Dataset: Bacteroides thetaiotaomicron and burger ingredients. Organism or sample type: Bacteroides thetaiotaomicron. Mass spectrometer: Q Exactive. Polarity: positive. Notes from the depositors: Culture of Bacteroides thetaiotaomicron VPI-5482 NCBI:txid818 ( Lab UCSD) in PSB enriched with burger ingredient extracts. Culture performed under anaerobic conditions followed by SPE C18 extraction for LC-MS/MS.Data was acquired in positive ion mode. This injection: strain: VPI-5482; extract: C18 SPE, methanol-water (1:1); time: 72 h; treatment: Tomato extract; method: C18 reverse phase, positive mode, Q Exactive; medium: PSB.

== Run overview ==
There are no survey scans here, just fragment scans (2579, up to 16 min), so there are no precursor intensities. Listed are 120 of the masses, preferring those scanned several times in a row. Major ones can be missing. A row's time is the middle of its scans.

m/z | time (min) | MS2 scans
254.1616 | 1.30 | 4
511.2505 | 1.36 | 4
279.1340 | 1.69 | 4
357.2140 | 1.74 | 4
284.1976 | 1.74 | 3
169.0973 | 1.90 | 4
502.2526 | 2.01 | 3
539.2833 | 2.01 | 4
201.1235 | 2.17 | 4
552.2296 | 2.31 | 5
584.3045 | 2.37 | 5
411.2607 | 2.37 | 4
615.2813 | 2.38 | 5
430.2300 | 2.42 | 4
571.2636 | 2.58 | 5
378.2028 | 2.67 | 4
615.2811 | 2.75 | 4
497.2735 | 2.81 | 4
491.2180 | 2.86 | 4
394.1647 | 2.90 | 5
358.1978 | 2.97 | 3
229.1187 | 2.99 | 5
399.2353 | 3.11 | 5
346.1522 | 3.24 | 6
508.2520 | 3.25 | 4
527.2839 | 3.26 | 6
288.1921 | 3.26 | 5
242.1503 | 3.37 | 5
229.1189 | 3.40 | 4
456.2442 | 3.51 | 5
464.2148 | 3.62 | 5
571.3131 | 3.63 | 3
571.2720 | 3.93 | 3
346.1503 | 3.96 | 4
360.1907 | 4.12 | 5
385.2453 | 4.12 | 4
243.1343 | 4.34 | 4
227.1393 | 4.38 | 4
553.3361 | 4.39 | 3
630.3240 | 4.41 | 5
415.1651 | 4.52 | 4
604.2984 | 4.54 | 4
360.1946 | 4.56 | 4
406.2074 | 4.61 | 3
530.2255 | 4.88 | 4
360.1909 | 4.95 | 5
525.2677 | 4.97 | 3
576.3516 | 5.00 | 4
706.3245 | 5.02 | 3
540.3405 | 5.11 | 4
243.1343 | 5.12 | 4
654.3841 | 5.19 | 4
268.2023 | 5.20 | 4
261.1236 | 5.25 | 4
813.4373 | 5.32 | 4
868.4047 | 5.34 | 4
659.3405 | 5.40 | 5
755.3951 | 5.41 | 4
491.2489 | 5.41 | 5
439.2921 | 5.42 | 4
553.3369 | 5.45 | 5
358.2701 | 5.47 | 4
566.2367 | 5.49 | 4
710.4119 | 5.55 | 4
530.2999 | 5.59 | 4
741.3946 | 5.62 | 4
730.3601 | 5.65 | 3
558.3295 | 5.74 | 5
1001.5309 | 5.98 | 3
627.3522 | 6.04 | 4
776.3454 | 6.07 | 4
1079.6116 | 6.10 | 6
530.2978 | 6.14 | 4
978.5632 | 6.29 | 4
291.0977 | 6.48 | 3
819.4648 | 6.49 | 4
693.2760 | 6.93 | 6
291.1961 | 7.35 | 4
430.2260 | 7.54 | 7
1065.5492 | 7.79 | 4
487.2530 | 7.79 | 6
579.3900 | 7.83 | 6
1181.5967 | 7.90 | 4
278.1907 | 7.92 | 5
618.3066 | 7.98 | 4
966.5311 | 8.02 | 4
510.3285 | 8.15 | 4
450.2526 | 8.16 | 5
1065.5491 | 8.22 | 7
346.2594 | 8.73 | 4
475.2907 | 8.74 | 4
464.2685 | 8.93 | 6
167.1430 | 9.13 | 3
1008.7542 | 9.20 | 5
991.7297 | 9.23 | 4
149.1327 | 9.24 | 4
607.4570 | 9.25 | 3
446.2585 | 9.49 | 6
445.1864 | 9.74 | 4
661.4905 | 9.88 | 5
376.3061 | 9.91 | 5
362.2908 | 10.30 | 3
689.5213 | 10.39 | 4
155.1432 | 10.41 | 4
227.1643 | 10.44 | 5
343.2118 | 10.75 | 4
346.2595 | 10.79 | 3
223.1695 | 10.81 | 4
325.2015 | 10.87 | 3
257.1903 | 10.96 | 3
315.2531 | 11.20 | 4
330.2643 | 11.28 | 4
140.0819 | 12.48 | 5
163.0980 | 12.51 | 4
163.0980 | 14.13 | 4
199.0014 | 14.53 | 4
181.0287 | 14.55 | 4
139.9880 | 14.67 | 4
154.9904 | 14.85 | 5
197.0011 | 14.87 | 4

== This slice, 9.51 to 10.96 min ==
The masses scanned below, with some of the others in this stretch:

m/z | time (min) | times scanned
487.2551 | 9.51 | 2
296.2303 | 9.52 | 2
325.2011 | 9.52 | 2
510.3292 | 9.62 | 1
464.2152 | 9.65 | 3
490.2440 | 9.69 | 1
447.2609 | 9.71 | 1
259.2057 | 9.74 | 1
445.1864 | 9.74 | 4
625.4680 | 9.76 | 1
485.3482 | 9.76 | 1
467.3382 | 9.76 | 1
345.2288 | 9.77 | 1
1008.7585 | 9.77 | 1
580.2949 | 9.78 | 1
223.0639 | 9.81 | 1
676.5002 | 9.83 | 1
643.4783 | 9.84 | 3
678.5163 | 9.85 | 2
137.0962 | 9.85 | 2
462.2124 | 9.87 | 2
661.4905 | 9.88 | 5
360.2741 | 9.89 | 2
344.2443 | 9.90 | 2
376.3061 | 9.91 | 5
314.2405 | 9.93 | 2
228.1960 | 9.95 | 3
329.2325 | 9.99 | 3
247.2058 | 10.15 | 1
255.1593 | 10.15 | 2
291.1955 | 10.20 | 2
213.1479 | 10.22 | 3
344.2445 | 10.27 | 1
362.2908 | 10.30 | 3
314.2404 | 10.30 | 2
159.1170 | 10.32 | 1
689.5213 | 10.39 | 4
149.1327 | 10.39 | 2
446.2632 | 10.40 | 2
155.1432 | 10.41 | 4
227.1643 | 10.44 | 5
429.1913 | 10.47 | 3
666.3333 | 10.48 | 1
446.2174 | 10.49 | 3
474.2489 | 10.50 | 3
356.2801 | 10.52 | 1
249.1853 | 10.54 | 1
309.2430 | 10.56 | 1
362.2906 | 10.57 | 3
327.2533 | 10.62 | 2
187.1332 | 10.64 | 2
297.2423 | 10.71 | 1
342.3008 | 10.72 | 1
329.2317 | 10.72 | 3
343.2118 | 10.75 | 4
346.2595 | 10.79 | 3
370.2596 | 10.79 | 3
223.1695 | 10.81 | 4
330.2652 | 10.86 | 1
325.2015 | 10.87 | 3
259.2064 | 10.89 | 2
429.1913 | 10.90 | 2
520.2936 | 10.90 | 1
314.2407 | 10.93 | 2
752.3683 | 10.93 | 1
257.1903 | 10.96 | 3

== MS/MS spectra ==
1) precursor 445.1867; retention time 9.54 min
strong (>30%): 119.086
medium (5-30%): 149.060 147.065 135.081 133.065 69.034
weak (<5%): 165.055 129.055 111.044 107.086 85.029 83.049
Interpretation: Likely formula C24H28O8 ([M+H]+, ion C24H29O8+). Confidence 0.76.
Annotated peaks: m/z 69.034 C4H5O+; m/z 85.029 C4H5O2+; m/z 107.086 C8H11+; m/z 119.086 C9H11+; m/z 133.065 C9H9O+; m/z 135.081 C9H11O+; m/z 147.065 C6H11O4+; m/z 149.060 C9H9O2+

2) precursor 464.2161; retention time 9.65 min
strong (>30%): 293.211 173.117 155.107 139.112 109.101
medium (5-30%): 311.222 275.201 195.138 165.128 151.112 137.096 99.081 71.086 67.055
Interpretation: Fragments with one fitting formula: 173.117 C9H17O3+, 165.128 C11H17O+, 155.107 C9H15O2+, 151.112 C10H15O+, 139.112 C9H15O+, 109.101 C8H13+, 99.081 C6H11O+, 71.086 C5H11+, 67.055 C5H7+.

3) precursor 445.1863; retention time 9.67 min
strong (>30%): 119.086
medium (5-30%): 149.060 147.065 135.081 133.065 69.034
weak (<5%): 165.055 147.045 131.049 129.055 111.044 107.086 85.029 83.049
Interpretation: Likely formula C24H28O8 ([M+H]+, ion C24H29O8+). Confidence 0.75.
Annotated peaks: m/z 69.034 C4H5O+; m/z 119.086 C9H11+; m/z 129.055 C6H9O3+; m/z 133.065 C9H9O+; m/z 135.081 C9H11O+; m/z 147.065 C6H11O4+; m/z 149.060 C9H9O2+; m/z 165.055 C9H9O3+

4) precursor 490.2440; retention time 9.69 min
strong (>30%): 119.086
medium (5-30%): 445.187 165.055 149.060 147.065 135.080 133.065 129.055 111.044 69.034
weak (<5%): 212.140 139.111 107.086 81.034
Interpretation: Ranked ion formulas (unconfirmed): C26H36NO8+, score 0.75. Assuming C26H36NO8+: assigned product ions: 445.187 C24H29O8+, 165.055 C9H9O3+, 149.060 C9H9O2+, 147.065 C6H11O4+, 135.080 C9H11O+, 133.065 C9H9O+, 129.055 C6H9O3+, 119.086 C9H11+, 111.044 C6H7O2+, 69.034 C4H5O+.

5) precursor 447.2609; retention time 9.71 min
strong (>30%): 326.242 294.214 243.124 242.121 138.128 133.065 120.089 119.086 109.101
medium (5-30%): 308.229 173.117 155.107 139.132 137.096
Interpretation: Fragments with one fitting formula: 173.117 C9H17O3+, 155.107 C9H15O2+, 138.128 C9H16N+, 137.096 C9H13O+, 119.086 C9H11+, 109.101 C8H13+.

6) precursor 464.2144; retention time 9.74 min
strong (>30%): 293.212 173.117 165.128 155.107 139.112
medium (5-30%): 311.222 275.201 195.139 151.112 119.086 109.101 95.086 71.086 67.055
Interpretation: Fragments with one fitting formula: 173.117 C9H17O3+, 165.128 C11H17O+, 155.107 C9H15O2+, 151.112 C10H15O+, 139.112 C9H15O+, 119.086 C9H11+, 109.101 C8H13+, 95.086 C7H11+, 71.086 C5H11+, 67.055 C5H7+. Ranked ion formulas (unconfirmed): C20H34NO11+, score 0.40.

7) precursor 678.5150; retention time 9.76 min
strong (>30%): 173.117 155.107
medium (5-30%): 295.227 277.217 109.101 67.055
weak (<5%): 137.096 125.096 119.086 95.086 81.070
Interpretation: Ion formula probably C36H72NO10+. Confidence 0.66.
Annotated peaks: m/z 67.055 C5H7+; m/z 109.101 C8H13+; m/z 137.096 C9H13O+; m/z 155.107 C9H15O2+; m/z 173.117 C9H17O3+; m/z 277.217 C18H29O2+; m/z 295.227 C18H31O3+

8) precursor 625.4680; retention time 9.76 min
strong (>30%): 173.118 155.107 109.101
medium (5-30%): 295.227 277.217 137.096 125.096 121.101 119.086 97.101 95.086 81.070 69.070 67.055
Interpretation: Ranked ion formulas (unconfirmed): C36H65O8+, score 0.86. If right, neutral C36H64O8, [M+H]+. Assuming C36H65O8+: assigned ions: 295.227 C18H31O3+, 277.217 C18H29O2+, 173.118 C9H17O3+, 155.107 C9H15O2+, 137.096 C9H13O+, 125.096 C8H13O+, 121.101 C9H13+, 119.086 C9H11+, 109.101 C8H13+, 97.101 C7H13+, 95.086 C7H11+, 81.070 C6H9+, 69.070 C5H9+, 67.055 C5H7+.

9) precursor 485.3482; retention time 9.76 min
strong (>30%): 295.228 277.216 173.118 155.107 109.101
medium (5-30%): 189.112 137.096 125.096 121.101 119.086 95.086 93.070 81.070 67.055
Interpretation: Ranked ion formulas (unconfirmed): C27H49O7+, score 0.86. If right, neutral C27H48O7, [M+H]+. Assuming C27H49O7+: fragment formulas: 295.228 C18H31O3+, 277.216 C18H29O2+, 189.112 C9H17O4+, 173.118 C9H17O3+, 155.107 C9H15O2+, 137.096 C9H13O+, 125.096 C8H13O+, 121.101 C9H13+, 119.086 C9H11+, 109.101 C8H13+, 95.086 C7H11+, 93.070 C7H9+, 81.070 C6H9+, 67.055 C5H7+.

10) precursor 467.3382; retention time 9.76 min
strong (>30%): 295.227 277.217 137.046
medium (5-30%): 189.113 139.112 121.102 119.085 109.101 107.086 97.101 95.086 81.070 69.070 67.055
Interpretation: Ion formula probably C27H47O6+. Confidence 0.60.
Annotated peaks: m/z 67.055 C5H7+; m/z 69.070 C5H9+; m/z 81.070 C6H9+; m/z 95.086 C7H11+; m/z 97.101 C7H13+; m/z 107.086 C8H11+; m/z 109.101 C8H13+; m/z 119.085 C9H11+; m/z 121.102 C9H13+; m/z 139.112 C9H15O+; m/z 189.113 C9H17O4+; m/z 277.217 C18H29O2+; m/z 295.227 C18H31O3+

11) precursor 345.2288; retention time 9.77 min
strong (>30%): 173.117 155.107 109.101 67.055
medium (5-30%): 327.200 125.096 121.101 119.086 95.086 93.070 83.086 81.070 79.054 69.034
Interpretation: Ion formula probably C18H33O6+. This ion alone may not settle the call. Confidence 0.61.
Annotated peaks: m/z 67.055 C5H7+; m/z 69.034 C4H5O+; m/z 79.054 C6H7+; m/z 81.070 C6H9+; m/z 83.086 C6H11+; m/z 93.070 C7H9+; m/z 95.086 C7H11+; m/z 109.101 C8H13+; m/z 119.086 C9H11+; m/z 121.101 C9H13+; m/z 125.096 C8H13O+; m/z 155.107 C9H15O2+; m/z 173.117 C9H17O3+

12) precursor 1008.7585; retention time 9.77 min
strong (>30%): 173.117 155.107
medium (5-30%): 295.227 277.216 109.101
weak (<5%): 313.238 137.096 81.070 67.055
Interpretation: Fragments with one fitting formula: 173.117 C9H17O3+, 155.107 C9H15O2+, 109.101 C8H13+.

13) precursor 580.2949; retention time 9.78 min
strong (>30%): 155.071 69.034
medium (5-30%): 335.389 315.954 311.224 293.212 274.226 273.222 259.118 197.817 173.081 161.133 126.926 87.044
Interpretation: Likely formula C26H42O13 ([M+NH4]+, ion C26H46NO13+). Confidence 0.87.
Structure candidates for C26H42O13 [M+NH4]+, most likely first: CCOC(=O)CC(C)OC(=O)CC(C)OC(=O)CC(C)OC(=O)CC(C)OC(=O)CC(C)OC(=O)CC(C)O (in silico) 0.21; other 0.79
Annotated peaks: m/z 69.034 C4H5O+; m/z 87.044 C4H7O2+; m/z 155.071 C8H11O3+; m/z 161.133 C12H17+; m/z 173.081 C8H13O4+; m/z 259.118 C12H19O6+; m/z 273.222 C19H29O+; m/z 293.212 C18H29O3+

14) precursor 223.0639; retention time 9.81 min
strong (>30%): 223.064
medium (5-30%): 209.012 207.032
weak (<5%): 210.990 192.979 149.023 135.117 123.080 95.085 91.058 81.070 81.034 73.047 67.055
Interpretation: Fragments with one fitting formula: 95.085 C7H11+, 81.070 C6H9+, 81.034 C5H5O+, 67.055 C5H7+.

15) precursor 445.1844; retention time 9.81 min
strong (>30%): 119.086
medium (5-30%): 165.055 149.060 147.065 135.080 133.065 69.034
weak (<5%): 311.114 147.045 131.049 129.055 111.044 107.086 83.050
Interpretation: Likely formula C24H28O8 ([M+H]+, ion C24H29O8+). Confidence 0.75.
Annotated peaks: m/z 69.034 C4H5O+; m/z 111.044 C6H7O2+; m/z 119.086 C9H11+; m/z 129.055 C6H9O3+; m/z 131.049 C9H7O+; m/z 133.065 C9H9O+; m/z 135.080 C9H11O+; m/z 147.045 C9H7O2+; m/z 147.065 C6H11O4+; m/z 149.060 C9H9O2+; m/z 165.055 C9H9O3+

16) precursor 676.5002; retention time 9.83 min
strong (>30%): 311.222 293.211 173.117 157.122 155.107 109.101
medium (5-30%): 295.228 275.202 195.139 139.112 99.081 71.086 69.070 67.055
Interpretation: Ion formula probably C36H70NO10+. Confidence 0.50.
Annotated peaks: m/z 67.055 C5H7+; m/z 69.070 C5H9+; m/z 71.086 C5H11+; m/z 99.081 C6H11O+; m/z 109.101 C8H13+; m/z 139.112 C9H15O+; m/z 155.107 C9H15O2+; m/z 157.122 C9H17O2+; m/z 173.117 C9H17O3+; m/z 195.139 C12H19O2+; m/z 275.202 C18H27O2+; m/z 293.211 C18H29O3+; m/z 295.228 C18H31O3+; m/z 311.222 C18H31O4+

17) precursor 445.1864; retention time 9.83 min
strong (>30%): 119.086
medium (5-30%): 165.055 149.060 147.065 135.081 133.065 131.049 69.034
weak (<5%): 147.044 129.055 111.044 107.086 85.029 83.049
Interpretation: Likely formula C24H28O8 ([M+H]+, ion C24H29O8+). Confidence 0.75.
Annotated peaks: m/z 69.034 C4H5O+; m/z 119.086 C9H11+; m/z 129.055 C6H9O3+; m/z 131.049 C9H7O+; m/z 133.065 C9H9O+; m/z 135.081 C9H11O+; m/z 147.044 C9H7O2+; m/z 147.065 C6H11O4+; m/z 149.060 C9H9O2+; m/z 165.055 C9H9O3+

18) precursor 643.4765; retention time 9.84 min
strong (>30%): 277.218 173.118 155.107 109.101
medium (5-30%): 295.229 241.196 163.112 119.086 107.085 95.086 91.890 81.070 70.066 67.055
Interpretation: Ion formula probably C36H67O9+. This ion alone may not settle the call. Confidence 0.64.
Annotated peaks: m/z 67.055 C5H7+; m/z 81.070 C6H9+; m/z 95.086 C7H11+; m/z 107.085 C8H11+; m/z 109.101 C8H13+; m/z 119.086 C9H11+; m/z 155.107 C9H15O2+; m/z 163.112 C11H15O+; m/z 173.118 C9H17O3+; m/z 241.196 C18H25+

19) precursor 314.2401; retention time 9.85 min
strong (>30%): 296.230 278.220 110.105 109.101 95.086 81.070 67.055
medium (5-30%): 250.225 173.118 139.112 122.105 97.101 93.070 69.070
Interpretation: Composition C18H33O4+; not identified further. What was isolated is the M+1 isotope of that ion.

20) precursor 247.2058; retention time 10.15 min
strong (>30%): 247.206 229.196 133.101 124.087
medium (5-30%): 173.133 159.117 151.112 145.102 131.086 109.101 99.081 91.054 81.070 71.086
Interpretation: Composition C17H27O+; not identified further. Confidence 1.00.
Annotated peaks: m/z 71.086 C5H11+; m/z 81.070 C6H9+; m/z 91.054 C7H7+; m/z 99.081 C6H11O+; m/z 109.101 C8H13+; m/z 131.086 C10H11+; m/z 133.101 C10H13+; m/z 145.102 C11H13+; m/z 151.112 C10H15O+; m/z 159.117 C12H15+; m/z 173.133 C13H17+; m/z 229.196 C17H25+; m/z 247.206 C17H27O+ precursor

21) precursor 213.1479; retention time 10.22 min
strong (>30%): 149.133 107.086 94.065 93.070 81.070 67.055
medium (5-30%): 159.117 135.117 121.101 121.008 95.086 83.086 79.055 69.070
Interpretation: Composition C12H21O3+; not identified further. Confidence 1.00.
Structure candidates for C12H22O4 [M+H-H2O]+, most likely first: Dodecanedioic acid, O=C(O)CCCCCCCCCCC(=O)O 0.13; other 0.87
Annotated peaks: m/z 67.055 C5H7+; m/z 69.070 C5H9+; m/z 79.055 C6H7+; m/z 81.070 C6H9+; m/z 83.086 C6H11+; m/z 93.070 C7H9+; m/z 95.086 C7H11+; m/z 107.086 C8H11+; m/z 121.101 C9H13+; m/z 135.117 C10H15+; m/z 149.133 C11H17+; m/z 159.117 C12H15+

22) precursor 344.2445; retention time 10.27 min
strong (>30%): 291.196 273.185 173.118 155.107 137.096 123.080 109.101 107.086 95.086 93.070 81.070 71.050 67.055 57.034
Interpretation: A weak lead: FA 18:3;O3, C18H30O5, [M+NH4]+. Confidence 0.57.
Annotated peaks: m/z 57.034 C3H5O+; m/z 67.055 C5H7+; m/z 71.050 C4H7O+; m/z 81.070 C6H9+; m/z 93.070 C7H9+; m/z 95.086 C7H11+; m/z 107.086 C8H11+; m/z 109.101 C8H13+; m/z 123.080 C8H11O+; m/z 137.096 C9H13O+; m/z 155.107 C9H15O2+; m/z 173.118 C9H17O3+; m/z 273.185 C18H25O2+; m/z 291.196 C18H27O3+

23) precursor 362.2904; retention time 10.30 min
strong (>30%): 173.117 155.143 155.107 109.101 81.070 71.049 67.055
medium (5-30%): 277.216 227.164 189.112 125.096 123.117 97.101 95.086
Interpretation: A weak lead: FA 19:1;O3, C19H36O5, [M+NH4]+. Confidence 0.65.
Annotated peaks: m/z 67.055 C5H7+; m/z 71.049 C4H7O+; m/z 81.070 C6H9+; m/z 95.086 C7H11+; m/z 97.101 C7H13+; m/z 109.101 C8H13+; m/z 123.117 C9H15+; m/z 125.096 C8H13O+; m/z 155.107 C9H15O2+; m/z 155.143 C10H19O+; m/z 173.117 C9H17O3+; m/z 189.112 C9H17O4+; m/z 277.216 C18H29O2+

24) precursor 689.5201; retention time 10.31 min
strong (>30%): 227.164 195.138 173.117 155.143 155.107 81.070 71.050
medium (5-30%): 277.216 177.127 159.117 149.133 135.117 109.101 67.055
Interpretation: Ion formula probably C38H73O10+. Confidence 0.75.
Annotated peaks: m/z 67.055 C5H7+; m/z 71.050 C4H7O+; m/z 81.070 C6H9+; m/z 109.101 C8H13+; m/z 135.117 C10H15+; m/z 149.133 C11H17+; m/z 155.107 C9H15O2+; m/z 155.143 C10H19O+; m/z 159.117 C12H15+; m/z 173.117 C9H17O3+; m/z 177.127 C12H17O+; m/z 195.138 C12H19O2+; m/z 227.164 C13H23O3+; m/z 277.216 C18H29O2+

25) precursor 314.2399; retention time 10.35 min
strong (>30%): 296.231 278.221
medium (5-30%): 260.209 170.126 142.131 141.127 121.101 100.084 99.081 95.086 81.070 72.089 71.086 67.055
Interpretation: Ion formula probably C18H33O4+. What was isolated is the M+1 isotope of that ion.

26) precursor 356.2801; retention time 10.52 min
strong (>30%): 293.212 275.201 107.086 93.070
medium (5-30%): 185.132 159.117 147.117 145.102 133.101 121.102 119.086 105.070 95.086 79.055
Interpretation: Likely formula C20H34O4 ([M+NH4]+, ion C20H38NO4+). Confidence 0.80.
Annotated peaks: m/z 79.055 C6H7+; m/z 93.070 C7H9+; m/z 95.086 C7H11+; m/z 105.070 C8H9+; m/z 107.086 C8H11+; m/z 119.086 C9H11+; m/z 121.102 C9H13+; m/z 133.101 C10H13+; m/z 145.102 C11H13+; m/z 147.117 C11H15+; m/z 159.117 C12H15+; m/z 185.132 C14H17+; m/z 275.201 C18H27O2+; m/z 293.212 C18H29O3+

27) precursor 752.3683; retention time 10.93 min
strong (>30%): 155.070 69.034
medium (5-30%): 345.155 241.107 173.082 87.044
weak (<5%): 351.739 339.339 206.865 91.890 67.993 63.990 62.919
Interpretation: Likely formula C34H54O17 ([M+NH4]+, ion C34H58NO17+). Confidence 0.89. Likely class: Carboxylic acids and derivatives.
Structure candidates for C34H54O17 [M+NH4]+, most likely first: CCOC(=O)CC(C)OC(=O)CC(C)OC(=O)CC(C)OC(=O)CC(C)OC(=O)CC(C)OC(=O)CC(C)OC(=O)CC(C)OC(=O)CC(C)O (in silico) 0.21; other 0.79
Annotated peaks: m/z 69.034 C4H5O+; m/z 87.044 C4H7O2+; m/z 155.070 C8H11O3+; m/z 241.107 C12H17O5+; m/z 345.155 C16H25O8+

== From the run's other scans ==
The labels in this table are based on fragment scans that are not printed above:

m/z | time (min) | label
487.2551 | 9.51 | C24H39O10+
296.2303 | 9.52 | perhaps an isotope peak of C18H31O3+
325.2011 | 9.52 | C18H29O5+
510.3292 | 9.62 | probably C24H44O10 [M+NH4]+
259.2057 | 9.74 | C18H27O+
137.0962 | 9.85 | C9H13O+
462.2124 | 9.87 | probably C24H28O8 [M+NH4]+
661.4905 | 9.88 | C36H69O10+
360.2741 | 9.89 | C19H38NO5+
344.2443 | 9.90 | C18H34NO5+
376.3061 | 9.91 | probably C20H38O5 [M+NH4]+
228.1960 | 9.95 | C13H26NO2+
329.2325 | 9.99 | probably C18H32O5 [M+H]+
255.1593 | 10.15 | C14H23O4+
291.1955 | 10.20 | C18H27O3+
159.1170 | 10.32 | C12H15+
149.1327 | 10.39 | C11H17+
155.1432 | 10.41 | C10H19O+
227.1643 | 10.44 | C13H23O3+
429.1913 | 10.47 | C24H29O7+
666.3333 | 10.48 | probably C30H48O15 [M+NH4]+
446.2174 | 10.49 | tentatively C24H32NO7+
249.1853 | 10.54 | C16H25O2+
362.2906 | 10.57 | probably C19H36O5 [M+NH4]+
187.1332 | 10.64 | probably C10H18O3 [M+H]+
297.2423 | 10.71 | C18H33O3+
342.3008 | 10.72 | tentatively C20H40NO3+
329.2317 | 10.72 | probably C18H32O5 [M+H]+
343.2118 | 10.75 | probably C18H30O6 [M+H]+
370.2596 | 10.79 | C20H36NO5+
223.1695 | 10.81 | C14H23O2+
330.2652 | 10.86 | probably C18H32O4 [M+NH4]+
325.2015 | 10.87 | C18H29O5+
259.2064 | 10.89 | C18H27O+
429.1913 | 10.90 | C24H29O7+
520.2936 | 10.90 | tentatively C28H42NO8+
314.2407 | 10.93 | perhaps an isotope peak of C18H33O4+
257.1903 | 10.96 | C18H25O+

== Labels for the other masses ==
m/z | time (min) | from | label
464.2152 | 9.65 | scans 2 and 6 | unlabelled
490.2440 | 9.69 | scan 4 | unlabelled
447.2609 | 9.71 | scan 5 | unlabelled
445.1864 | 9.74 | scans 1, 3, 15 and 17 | probably C24H28O8 [M+H]+
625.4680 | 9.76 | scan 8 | unlabelled
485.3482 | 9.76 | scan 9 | unlabelled
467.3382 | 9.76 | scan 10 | tentatively C27H47O6+
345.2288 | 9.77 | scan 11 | tentatively C18H33O6+
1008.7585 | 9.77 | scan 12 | unlabelled
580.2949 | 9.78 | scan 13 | probably C26H42O13 [M+NH4]+
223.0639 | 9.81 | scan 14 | unlabelled
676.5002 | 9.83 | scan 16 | tentatively C36H70NO10+
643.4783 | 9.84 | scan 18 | tentatively C36H67O9+
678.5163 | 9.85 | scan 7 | tentatively C36H72NO10+
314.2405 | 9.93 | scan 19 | perhaps an isotope peak of C18H33O4+
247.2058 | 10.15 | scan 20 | C17H27O+
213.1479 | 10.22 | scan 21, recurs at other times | C12H21O3+ (perhaps background, or a peak's tail)
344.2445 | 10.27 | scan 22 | tentatively FA 18:3;O3, C18H30O5 [M+NH4]+
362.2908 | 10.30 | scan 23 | tentatively FA 19:1;O3, C19H36O5 [M+NH4]+
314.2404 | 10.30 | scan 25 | perhaps an isotope peak of C18H33O4+
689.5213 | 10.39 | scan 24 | tentatively C38H73O10+
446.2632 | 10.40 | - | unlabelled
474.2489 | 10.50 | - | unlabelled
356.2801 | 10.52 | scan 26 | probably C20H34O4 [M+NH4]+
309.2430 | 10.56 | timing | probably [M+H-2H2O]+ of the molecule that gives 362.2906 (C19H36O5)
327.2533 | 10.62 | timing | probably [M+H-H2O]+ of the molecule that gives 362.2906 (C19H36O5)
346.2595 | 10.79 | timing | probably [M+NH4]+ of the molecule that gives 329.2317 (C18H32O5)
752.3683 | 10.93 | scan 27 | probably C34H54O17 [M+NH4]+

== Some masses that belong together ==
- At 10.57 min, 3 masses probably come from one molecule, C19H36O5: 362.2906 [M+NH4]+, 327.2533 [M+H-H2O]+ and 309.2430 [M+H-2H2O]+.
- At 10.72 min, 2 masses probably come from one molecule, C18H32O5: 329.2317 [M+H]+ and 346.2595 [M+NH4]+.